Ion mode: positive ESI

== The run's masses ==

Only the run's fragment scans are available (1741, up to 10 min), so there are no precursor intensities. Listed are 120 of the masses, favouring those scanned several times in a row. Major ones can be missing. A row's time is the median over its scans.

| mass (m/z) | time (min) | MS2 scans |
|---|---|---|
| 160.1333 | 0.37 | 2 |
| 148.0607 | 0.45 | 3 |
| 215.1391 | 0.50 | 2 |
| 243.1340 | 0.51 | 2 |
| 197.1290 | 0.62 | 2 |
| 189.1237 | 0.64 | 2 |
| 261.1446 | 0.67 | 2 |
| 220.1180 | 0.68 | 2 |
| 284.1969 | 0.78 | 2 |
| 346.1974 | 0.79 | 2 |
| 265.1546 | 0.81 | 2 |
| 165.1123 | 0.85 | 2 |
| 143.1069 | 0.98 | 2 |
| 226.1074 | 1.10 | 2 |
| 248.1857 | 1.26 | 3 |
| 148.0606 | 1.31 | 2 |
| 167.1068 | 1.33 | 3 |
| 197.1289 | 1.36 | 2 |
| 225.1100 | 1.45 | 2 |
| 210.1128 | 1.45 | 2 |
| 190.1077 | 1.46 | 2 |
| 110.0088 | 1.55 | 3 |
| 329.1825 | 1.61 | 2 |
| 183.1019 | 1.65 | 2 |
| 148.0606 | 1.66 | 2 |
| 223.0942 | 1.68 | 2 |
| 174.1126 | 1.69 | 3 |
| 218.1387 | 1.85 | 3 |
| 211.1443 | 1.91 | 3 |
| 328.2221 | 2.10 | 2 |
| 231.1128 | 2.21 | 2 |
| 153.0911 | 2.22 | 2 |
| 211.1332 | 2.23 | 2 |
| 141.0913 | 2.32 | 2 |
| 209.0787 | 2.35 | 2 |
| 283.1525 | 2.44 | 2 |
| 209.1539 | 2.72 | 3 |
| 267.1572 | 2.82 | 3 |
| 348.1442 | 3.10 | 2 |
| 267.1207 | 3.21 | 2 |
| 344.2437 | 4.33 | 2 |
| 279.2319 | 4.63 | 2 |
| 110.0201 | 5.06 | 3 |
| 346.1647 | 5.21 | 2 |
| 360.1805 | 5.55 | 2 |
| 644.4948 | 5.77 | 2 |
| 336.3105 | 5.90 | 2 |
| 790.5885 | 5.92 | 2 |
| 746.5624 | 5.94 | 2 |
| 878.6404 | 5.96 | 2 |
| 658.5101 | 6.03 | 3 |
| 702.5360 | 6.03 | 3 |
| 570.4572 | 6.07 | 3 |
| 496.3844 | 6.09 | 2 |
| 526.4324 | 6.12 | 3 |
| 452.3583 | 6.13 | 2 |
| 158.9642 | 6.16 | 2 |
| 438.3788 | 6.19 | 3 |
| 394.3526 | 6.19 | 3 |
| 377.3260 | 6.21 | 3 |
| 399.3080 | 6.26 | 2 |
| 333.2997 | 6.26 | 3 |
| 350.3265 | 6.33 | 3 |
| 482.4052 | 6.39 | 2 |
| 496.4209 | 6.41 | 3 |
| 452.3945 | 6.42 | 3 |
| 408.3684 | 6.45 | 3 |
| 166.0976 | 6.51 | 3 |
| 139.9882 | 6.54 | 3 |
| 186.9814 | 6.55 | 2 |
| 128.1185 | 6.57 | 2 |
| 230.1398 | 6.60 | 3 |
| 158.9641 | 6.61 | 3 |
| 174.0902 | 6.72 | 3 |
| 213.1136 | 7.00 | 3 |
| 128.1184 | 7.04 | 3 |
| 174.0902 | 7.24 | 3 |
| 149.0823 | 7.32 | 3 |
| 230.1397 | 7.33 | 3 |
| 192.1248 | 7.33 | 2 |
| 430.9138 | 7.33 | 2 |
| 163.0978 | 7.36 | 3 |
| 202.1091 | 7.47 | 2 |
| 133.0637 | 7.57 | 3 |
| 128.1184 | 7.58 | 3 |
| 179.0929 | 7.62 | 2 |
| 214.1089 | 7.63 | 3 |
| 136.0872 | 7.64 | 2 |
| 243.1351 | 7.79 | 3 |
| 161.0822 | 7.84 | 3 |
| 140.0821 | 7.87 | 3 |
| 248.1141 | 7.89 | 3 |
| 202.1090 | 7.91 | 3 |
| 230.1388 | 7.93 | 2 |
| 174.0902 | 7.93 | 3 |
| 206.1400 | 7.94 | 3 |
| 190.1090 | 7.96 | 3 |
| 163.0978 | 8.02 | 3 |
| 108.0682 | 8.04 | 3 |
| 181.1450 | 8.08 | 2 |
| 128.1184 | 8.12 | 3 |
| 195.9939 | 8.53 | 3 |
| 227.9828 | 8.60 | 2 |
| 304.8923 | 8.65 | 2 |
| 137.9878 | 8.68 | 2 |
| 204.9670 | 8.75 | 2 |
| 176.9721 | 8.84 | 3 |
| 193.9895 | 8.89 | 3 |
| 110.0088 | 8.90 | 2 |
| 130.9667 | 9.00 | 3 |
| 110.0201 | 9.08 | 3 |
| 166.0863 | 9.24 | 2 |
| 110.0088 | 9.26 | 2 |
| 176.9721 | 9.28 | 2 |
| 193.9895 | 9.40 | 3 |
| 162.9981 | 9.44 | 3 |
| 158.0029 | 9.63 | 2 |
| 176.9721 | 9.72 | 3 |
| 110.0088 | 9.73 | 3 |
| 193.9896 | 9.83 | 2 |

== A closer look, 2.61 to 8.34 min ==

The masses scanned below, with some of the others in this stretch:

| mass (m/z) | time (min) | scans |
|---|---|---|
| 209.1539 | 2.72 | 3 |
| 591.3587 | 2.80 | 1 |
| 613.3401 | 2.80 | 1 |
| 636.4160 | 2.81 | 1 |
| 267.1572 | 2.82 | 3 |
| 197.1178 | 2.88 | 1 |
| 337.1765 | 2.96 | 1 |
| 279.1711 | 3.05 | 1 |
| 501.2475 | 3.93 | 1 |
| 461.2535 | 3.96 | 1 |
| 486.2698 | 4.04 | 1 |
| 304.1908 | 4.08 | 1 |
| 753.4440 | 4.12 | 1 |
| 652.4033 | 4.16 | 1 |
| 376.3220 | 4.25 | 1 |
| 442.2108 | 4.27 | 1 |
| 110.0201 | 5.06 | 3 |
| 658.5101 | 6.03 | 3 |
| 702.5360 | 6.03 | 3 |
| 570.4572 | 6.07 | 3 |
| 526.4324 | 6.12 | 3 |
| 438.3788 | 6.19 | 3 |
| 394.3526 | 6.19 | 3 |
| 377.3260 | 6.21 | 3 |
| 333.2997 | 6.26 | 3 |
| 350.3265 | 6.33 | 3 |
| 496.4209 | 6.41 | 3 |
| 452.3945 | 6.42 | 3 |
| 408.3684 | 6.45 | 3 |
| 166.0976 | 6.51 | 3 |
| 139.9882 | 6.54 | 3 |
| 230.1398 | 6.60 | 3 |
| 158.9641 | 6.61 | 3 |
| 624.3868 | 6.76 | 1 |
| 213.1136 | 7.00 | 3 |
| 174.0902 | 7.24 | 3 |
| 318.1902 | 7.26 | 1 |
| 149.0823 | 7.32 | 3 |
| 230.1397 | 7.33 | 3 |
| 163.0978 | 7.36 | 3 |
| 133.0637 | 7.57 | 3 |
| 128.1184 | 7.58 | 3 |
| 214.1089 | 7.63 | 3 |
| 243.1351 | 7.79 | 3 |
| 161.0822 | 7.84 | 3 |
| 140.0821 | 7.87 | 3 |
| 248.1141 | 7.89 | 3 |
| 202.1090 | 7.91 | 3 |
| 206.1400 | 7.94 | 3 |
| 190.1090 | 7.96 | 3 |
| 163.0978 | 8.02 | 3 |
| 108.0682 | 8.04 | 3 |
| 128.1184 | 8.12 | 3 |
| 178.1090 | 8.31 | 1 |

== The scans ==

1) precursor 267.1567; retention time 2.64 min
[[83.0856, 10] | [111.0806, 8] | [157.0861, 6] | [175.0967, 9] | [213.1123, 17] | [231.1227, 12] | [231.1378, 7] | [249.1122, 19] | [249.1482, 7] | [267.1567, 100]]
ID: C13H24NaO4+; most likely C13H24O4 as [M+Na]+. No structure assigned. A better scan would help confirm this.
Fragment ions: 267.1567 precursor; 175.0967 C8H15O4+ loss of C5H9Na; 157.0861 C8H13O3+; 111.0806 C7H11O+; 83.0856 C6H11+

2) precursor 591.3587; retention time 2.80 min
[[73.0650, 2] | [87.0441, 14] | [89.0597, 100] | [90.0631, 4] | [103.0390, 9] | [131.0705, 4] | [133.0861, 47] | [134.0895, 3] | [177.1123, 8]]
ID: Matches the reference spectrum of HO-PEG13-OH. Formula C26H54O14, ion [M+H]+, structure OCCOCCOCCOCCOCCOCCOCCOCCOCCOCCOCCOCCOCCO.
Fragment ions: 177.1123 C8H17O4+ (*CCOCCOCCOCCO); 133.0861 C6H13O3+ (*CCOCCOCCO); 131.0705 C6H11O3+; 89.0597 C4H9O2+ (*CCOCCO); 87.0441 C4H7O2+

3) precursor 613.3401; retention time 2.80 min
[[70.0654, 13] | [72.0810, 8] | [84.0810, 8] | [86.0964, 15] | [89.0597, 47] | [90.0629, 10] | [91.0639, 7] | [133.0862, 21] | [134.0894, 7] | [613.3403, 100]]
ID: Elutes with scan 2, and the two masses fit one molecule, C26H54O14, as [M+H]+ there and [M+Na]+ here. Going by this scan only: Fragments with one fitting formula: 133.0862 C6H13O3+, 89.0597 C4H9O2+, 86.0964 C5H12N+, 84.0810 C5H10N+, 72.0810 C4H10N+, 70.0654 C4H8N+. No confident formula. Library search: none.

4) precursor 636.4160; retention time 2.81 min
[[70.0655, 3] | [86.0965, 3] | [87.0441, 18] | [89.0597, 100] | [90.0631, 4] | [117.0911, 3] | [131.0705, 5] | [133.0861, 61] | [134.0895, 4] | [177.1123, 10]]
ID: C28H62NO14+; most likely C28H58O14 as [M+NH4]+. No structure assigned.
Fragment ions: 177.1123 C8H17O4+; 133.0861 C6H13O3+; 131.0705 C6H11O3+; 89.0597 C4H9O2+; 87.0441 C4H7O2+
Structure candidates for C28H58O14 [M+NH4]+, most likely first: CCOCCOCCOCCOCCOCCOCCOCCOCCOCCOCCOCCOCCOCCO 19%; OCCOCCOCCOCCOCCOCCOCCCCOCCOCCOCCOCCOCCOCCO (in silico) 13%; something else 68%

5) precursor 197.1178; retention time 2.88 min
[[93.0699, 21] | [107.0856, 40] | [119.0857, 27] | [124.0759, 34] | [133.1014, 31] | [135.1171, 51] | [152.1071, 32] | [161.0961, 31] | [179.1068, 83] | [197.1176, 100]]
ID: Level 3: C11H16O3 | [M+H]+ | Loliolide or isomer | CC1(C)CC(O)CC2(C)OC(=O)C=C12. Class: Organoheterocyclic compounds > Benzofurans.
Fragment ions: 197.1176 precursor; 179.1068 C11H15O2+ loss of H2O; 161.0961 C11H13O+ loss of 2 H2O; 135.1171 C10H15+ loss of CH2O3; 133.1014 C10H13+ loss of CH2O2 + H2O; 119.0857 C9H11+ loss of C2H6O3; 107.0856 C8H11+ loss of C3H6O3; 93.0699 C7H9+

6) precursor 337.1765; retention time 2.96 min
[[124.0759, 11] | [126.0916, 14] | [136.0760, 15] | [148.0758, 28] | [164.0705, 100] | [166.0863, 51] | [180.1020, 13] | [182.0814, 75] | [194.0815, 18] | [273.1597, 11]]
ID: C17H25N2O5+; most likely C17H24N2O5 as [M+H]+. No structure assigned.
Fragment ions: 273.1597 C16H21N2O2+ loss of CH2O2 + H2O; 194.0815 C10H12NO3+; 182.0814 C9H12NO3+; 180.1020 C10H14NO2+; 166.0863 C9H12NO2+; 164.0705 C9H10NO2+; 148.0758 C9H10NO+; 136.0760 C8H10NO+; 126.0916 C7H12NO+; 124.0759 C7H10NO+

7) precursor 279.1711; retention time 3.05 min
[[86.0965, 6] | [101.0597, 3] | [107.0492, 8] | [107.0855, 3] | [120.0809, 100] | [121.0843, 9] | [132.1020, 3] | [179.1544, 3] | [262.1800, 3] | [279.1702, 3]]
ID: Tentatively H-Phe-Leu-OH, CC(C)CC(NC(=O)C(N)Cc1ccccc1)C(=O)O or a related isomer (C15H22N2O3, [M+H]+). Likely class: Carboxylic acids and derivatives.
Fragment ions: 279.1702 precursor; 120.0809 C8H10N+; 107.0492 C7H7O+; 86.0965 C5H12N+

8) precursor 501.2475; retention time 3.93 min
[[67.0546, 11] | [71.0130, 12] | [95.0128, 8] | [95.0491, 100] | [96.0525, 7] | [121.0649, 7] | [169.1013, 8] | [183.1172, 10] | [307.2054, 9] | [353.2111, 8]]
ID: Ion formula C28H37O8+; adduct and structure open.
Fragment ions: 353.2111 C23H29O3+; 307.2054 C22H27O+; 183.1172 C14H15+; 169.1013 C13H13+; 121.0649 C8H9O+; 95.0491 C6H7O+; 95.0128 C5H3O2+; 71.0130 C3H3O2+; 67.0546 C5H7+

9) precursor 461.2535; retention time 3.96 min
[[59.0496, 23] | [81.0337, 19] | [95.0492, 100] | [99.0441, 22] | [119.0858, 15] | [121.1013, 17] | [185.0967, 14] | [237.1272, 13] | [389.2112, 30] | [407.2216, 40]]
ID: Ion formula C26H37O7+; adduct and structure open.
Fragment ions: 407.2216 C26H31O4+ loss of 3 H2O; 389.2112 C26H29O3+; 237.1272 C17H17O+; 185.0967 C13H13O+; 121.1013 C9H13+; 119.0858 C9H11+; 99.0441 C5H7O2+; 95.0492 C6H7O+; 81.0337 C5H5O+; 59.0496 C3H7O+

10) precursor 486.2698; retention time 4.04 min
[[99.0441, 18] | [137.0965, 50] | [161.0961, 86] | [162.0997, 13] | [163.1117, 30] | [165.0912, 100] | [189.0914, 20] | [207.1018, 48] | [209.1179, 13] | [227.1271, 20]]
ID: C24H40NO9+; most likely C24H36O9 as [M+NH4]+. No structure assigned.
Fragment ions: 227.1271 C12H19O4+; 209.1179 C12H17O3+; 207.1018 C12H15O3+; 189.0914 C12H13O2+; 165.0912 C10H13O2+; 163.1117 C11H15O+; 161.0961 C11H13O+; 137.0965 C9H13O+; 99.0441 C5H7O2+

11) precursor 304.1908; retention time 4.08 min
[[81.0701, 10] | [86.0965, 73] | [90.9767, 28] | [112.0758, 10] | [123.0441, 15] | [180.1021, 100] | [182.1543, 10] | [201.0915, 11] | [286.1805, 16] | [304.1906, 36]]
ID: Ion formula C18H26NO3+; adduct and structure open.
Fragment ions: 304.1906 precursor; 286.1805 C18H24NO2+ loss of H2O; 201.0915 C13H13O2+; 182.1543 C11H20NO+; 180.1021 C10H14NO2+; 123.0441 C7H7O2+; 112.0758 C6H10NO+; 86.0965 C5H12N+; 81.0701 C6H9+

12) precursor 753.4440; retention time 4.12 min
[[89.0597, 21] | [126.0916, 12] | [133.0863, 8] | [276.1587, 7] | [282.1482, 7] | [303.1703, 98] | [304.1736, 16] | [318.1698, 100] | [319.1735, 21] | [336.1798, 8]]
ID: Fragments with one fitting formula: 133.0863 C6H13O3+, 126.0916 C7H12NO+, 89.0597 C4H9O2+. No confident formula. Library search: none.

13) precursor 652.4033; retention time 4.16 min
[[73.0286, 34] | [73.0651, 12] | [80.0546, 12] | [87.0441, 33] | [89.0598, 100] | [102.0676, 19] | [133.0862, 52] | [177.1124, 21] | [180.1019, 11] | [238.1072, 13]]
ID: Tentative composition C35H58NO10+. This spectrum alone may not be enough to confirm it.
Fragment ions: 238.1072 C12H16NO4+; 180.1019 C10H14NO2+; 87.0441 C4H7O2+; 73.0651 C4H9O+; 73.0286 C3H5O2+

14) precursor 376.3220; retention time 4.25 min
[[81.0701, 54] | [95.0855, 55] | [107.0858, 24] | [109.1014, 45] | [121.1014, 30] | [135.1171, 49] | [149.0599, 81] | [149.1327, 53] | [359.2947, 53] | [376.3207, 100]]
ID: C24H42NO2+; most likely C24H41NO2 as [M+H]+. No structure assigned. Likely class: Steroids and steroid derivatives. A better scan would help confirm this.
Fragment ions: 376.3207 precursor; 359.2947 C24H39O2+ loss of NH3; 149.1327 C11H17+; 149.0599 C9H9O2+; 135.1171 C10H15+; 121.1014 C9H13+; 109.1014 C8H13+; 107.0858 C8H11+; 95.0855 C7H11+; 81.0701 C6H9+
Structure candidates for C24H41NO2 [M+H]+, most likely first: CC(CCC(=O)O)C1CCC2C3CCC4CC(N)CCC4(C)C3CCC12C (in silico) 9%; CC(CCC(=O)O)C1C(N)CC2C3CCC4CCCCC4(C)C3CCC21C 3%; CC(C(N)CC(=O)O)C1CCC2C3CCC4CCCCC4(C)C3CCC12C 3%; something else 85%

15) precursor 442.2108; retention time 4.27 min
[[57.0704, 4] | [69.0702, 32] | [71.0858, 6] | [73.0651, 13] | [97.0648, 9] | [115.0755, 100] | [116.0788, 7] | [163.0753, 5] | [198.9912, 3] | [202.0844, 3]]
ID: C18H36NO9S+; most likely C18H32O9S as [M+NH4]+. No structure assigned.
Fragment ions: 163.0753 C10H11O2+; 115.0755 C6H11O2+; 97.0648 C6H9O+; 73.0651 C4H9O+; 71.0858 C5H11+; 69.0702 C5H9+; 57.0704 C4H9+

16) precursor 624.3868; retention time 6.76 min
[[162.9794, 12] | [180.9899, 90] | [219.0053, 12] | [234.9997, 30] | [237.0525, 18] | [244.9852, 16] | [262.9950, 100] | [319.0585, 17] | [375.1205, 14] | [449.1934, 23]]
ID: Tentative composition C30H59NO10P+.
Fragment ions: 319.0585 C12H16O8P+; 262.9950 C8H8O8P+; 244.9852 C8H6O7P+; 237.0525 C8H14O6P+; 234.9997 C7H8O7P+; 219.0053 C7H8O6P+; 180.9899 C4H6O6P+; 162.9794 C4H4O5P+

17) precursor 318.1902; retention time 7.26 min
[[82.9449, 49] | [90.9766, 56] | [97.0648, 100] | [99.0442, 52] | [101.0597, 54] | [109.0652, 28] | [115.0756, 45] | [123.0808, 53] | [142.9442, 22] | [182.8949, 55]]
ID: C15H28NO6+; most likely C15H24O6 as [M+NH4]+. No structure assigned. A better scan would help confirm this.
Fragment ions: 123.0808 C8H11O+; 115.0756 C6H11O2+; 109.0652 C7H9O+; 101.0597 C5H9O2+; 99.0442 C5H7O2+; 97.0648 C6H9O+

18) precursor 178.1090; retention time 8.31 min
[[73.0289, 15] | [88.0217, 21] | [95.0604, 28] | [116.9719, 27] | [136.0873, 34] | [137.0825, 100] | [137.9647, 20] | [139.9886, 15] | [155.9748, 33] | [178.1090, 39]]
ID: Ion formula C8H12N5+; adduct and structure open. A better scan would help confirm this.
Fragment ions: 178.1090 precursor; 137.0825 C6H9N4+ loss of C2H3N; 136.0873 C7H10N3+ loss of CH2N2; 95.0604 C5H7N2+ loss of C3H5N3

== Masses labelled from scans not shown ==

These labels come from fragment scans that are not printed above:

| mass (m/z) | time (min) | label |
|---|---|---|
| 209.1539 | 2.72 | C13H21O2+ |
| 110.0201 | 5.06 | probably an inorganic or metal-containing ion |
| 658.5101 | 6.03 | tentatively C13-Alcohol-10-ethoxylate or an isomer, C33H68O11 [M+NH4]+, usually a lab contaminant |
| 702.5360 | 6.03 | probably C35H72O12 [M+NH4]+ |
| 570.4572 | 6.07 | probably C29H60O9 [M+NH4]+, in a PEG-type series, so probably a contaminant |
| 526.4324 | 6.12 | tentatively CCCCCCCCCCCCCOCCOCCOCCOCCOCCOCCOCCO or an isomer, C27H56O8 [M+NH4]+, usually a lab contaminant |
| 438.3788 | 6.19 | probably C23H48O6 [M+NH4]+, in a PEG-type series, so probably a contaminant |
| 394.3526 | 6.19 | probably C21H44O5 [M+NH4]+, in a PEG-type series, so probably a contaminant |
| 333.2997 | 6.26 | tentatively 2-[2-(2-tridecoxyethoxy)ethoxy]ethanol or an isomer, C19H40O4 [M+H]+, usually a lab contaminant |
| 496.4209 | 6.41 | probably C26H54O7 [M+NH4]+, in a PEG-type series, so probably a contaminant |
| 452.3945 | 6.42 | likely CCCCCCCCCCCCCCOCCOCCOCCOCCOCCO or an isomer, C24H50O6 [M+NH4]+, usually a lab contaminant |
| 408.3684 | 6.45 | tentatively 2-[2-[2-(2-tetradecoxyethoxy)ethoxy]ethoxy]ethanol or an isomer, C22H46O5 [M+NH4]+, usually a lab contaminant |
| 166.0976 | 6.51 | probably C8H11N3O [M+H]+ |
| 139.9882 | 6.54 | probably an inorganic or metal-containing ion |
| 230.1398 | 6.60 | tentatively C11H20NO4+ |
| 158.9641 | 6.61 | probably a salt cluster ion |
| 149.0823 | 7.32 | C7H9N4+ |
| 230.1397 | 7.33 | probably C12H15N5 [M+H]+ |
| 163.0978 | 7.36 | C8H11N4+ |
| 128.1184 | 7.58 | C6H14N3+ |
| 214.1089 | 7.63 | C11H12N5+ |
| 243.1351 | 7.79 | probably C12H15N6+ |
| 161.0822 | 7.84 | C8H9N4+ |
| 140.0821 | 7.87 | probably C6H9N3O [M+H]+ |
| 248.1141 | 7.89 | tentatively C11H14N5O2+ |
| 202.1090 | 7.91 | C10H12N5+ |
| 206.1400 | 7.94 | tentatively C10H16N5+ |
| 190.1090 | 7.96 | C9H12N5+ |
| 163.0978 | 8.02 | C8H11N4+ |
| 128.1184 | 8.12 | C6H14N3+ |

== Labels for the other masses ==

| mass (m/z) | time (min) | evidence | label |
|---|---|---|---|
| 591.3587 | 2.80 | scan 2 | putatively HO-PEG13-OH, C26H54O14 [M+H]+, usually a lab contaminant |
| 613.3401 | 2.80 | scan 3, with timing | probably [M+Na]+ of the molecule that gives 591.3587 (putatively HO-PEG13-OH), usually a lab contaminant |
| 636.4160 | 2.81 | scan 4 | probably C28H58O14 [M+NH4]+, in a PEG-type series, so probably a contaminant |
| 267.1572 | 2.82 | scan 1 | probably C13H24O4 [M+Na]+ |
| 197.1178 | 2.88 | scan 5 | tentatively Loliolide or an isomer, C11H16O3 [M+H]+ |
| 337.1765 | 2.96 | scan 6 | probably C17H24N2O5 [M+H]+ |
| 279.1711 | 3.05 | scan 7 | tentatively H-Phe-Leu-OH or an isomer, C15H22N2O3 [M+H]+ |
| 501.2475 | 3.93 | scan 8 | C28H37O8+ |
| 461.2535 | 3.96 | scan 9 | C26H37O7+ |
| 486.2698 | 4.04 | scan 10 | probably C24H36O9 [M+NH4]+ |
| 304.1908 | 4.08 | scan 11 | C18H26NO3+ |
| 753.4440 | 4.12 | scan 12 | unlabelled |
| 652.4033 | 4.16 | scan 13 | tentatively C35H58NO10+ |
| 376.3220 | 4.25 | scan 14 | probably C24H41NO2 [M+H]+ |
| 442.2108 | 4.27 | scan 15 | probably C18H32O9S [M+NH4]+ |
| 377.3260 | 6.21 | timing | probably [M+H]+ of the molecule that gives 394.3526 (C21H44O5), in a PEG-type series, so probably a contaminant |
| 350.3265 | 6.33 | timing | probably [M+NH4]+ of the molecule that gives 333.2997 (tentatively 2-[2-(2-tridecoxyethoxy)ethoxy]ethanol or an isomer), usually a lab contaminant |
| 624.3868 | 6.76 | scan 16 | tentatively C30H59NO10P+ |
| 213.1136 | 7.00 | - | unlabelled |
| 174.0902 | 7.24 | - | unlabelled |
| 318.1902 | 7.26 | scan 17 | probably C15H24O6 [M+NH4]+ |
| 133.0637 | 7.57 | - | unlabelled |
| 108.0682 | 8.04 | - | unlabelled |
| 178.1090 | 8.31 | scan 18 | probably C8H12N5+ |

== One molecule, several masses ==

- At 2.80 min, 2 masses probably come from one molecule, putatively HO-PEG13-OH (C26H54O14), usually a lab contaminant: 591.3587 [M+H]+ and 613.3401 [M+Na]+.
- At 6.19 min, 2 masses probably come from one molecule, C21H44O5, in a PEG-type series, so probably a contaminant: 394.3526 [M+NH4]+ and 377.3260 [M+H]+.
- At 6.26 min, 2 masses probably come from one molecule, tentatively 2-[2-(2-tridecoxyethoxy)ethoxy]ethanol or an isomer (C19H40O4), usually a lab contaminant: 333.2997 [M+H]+ and 350.3265 [M+NH4]+.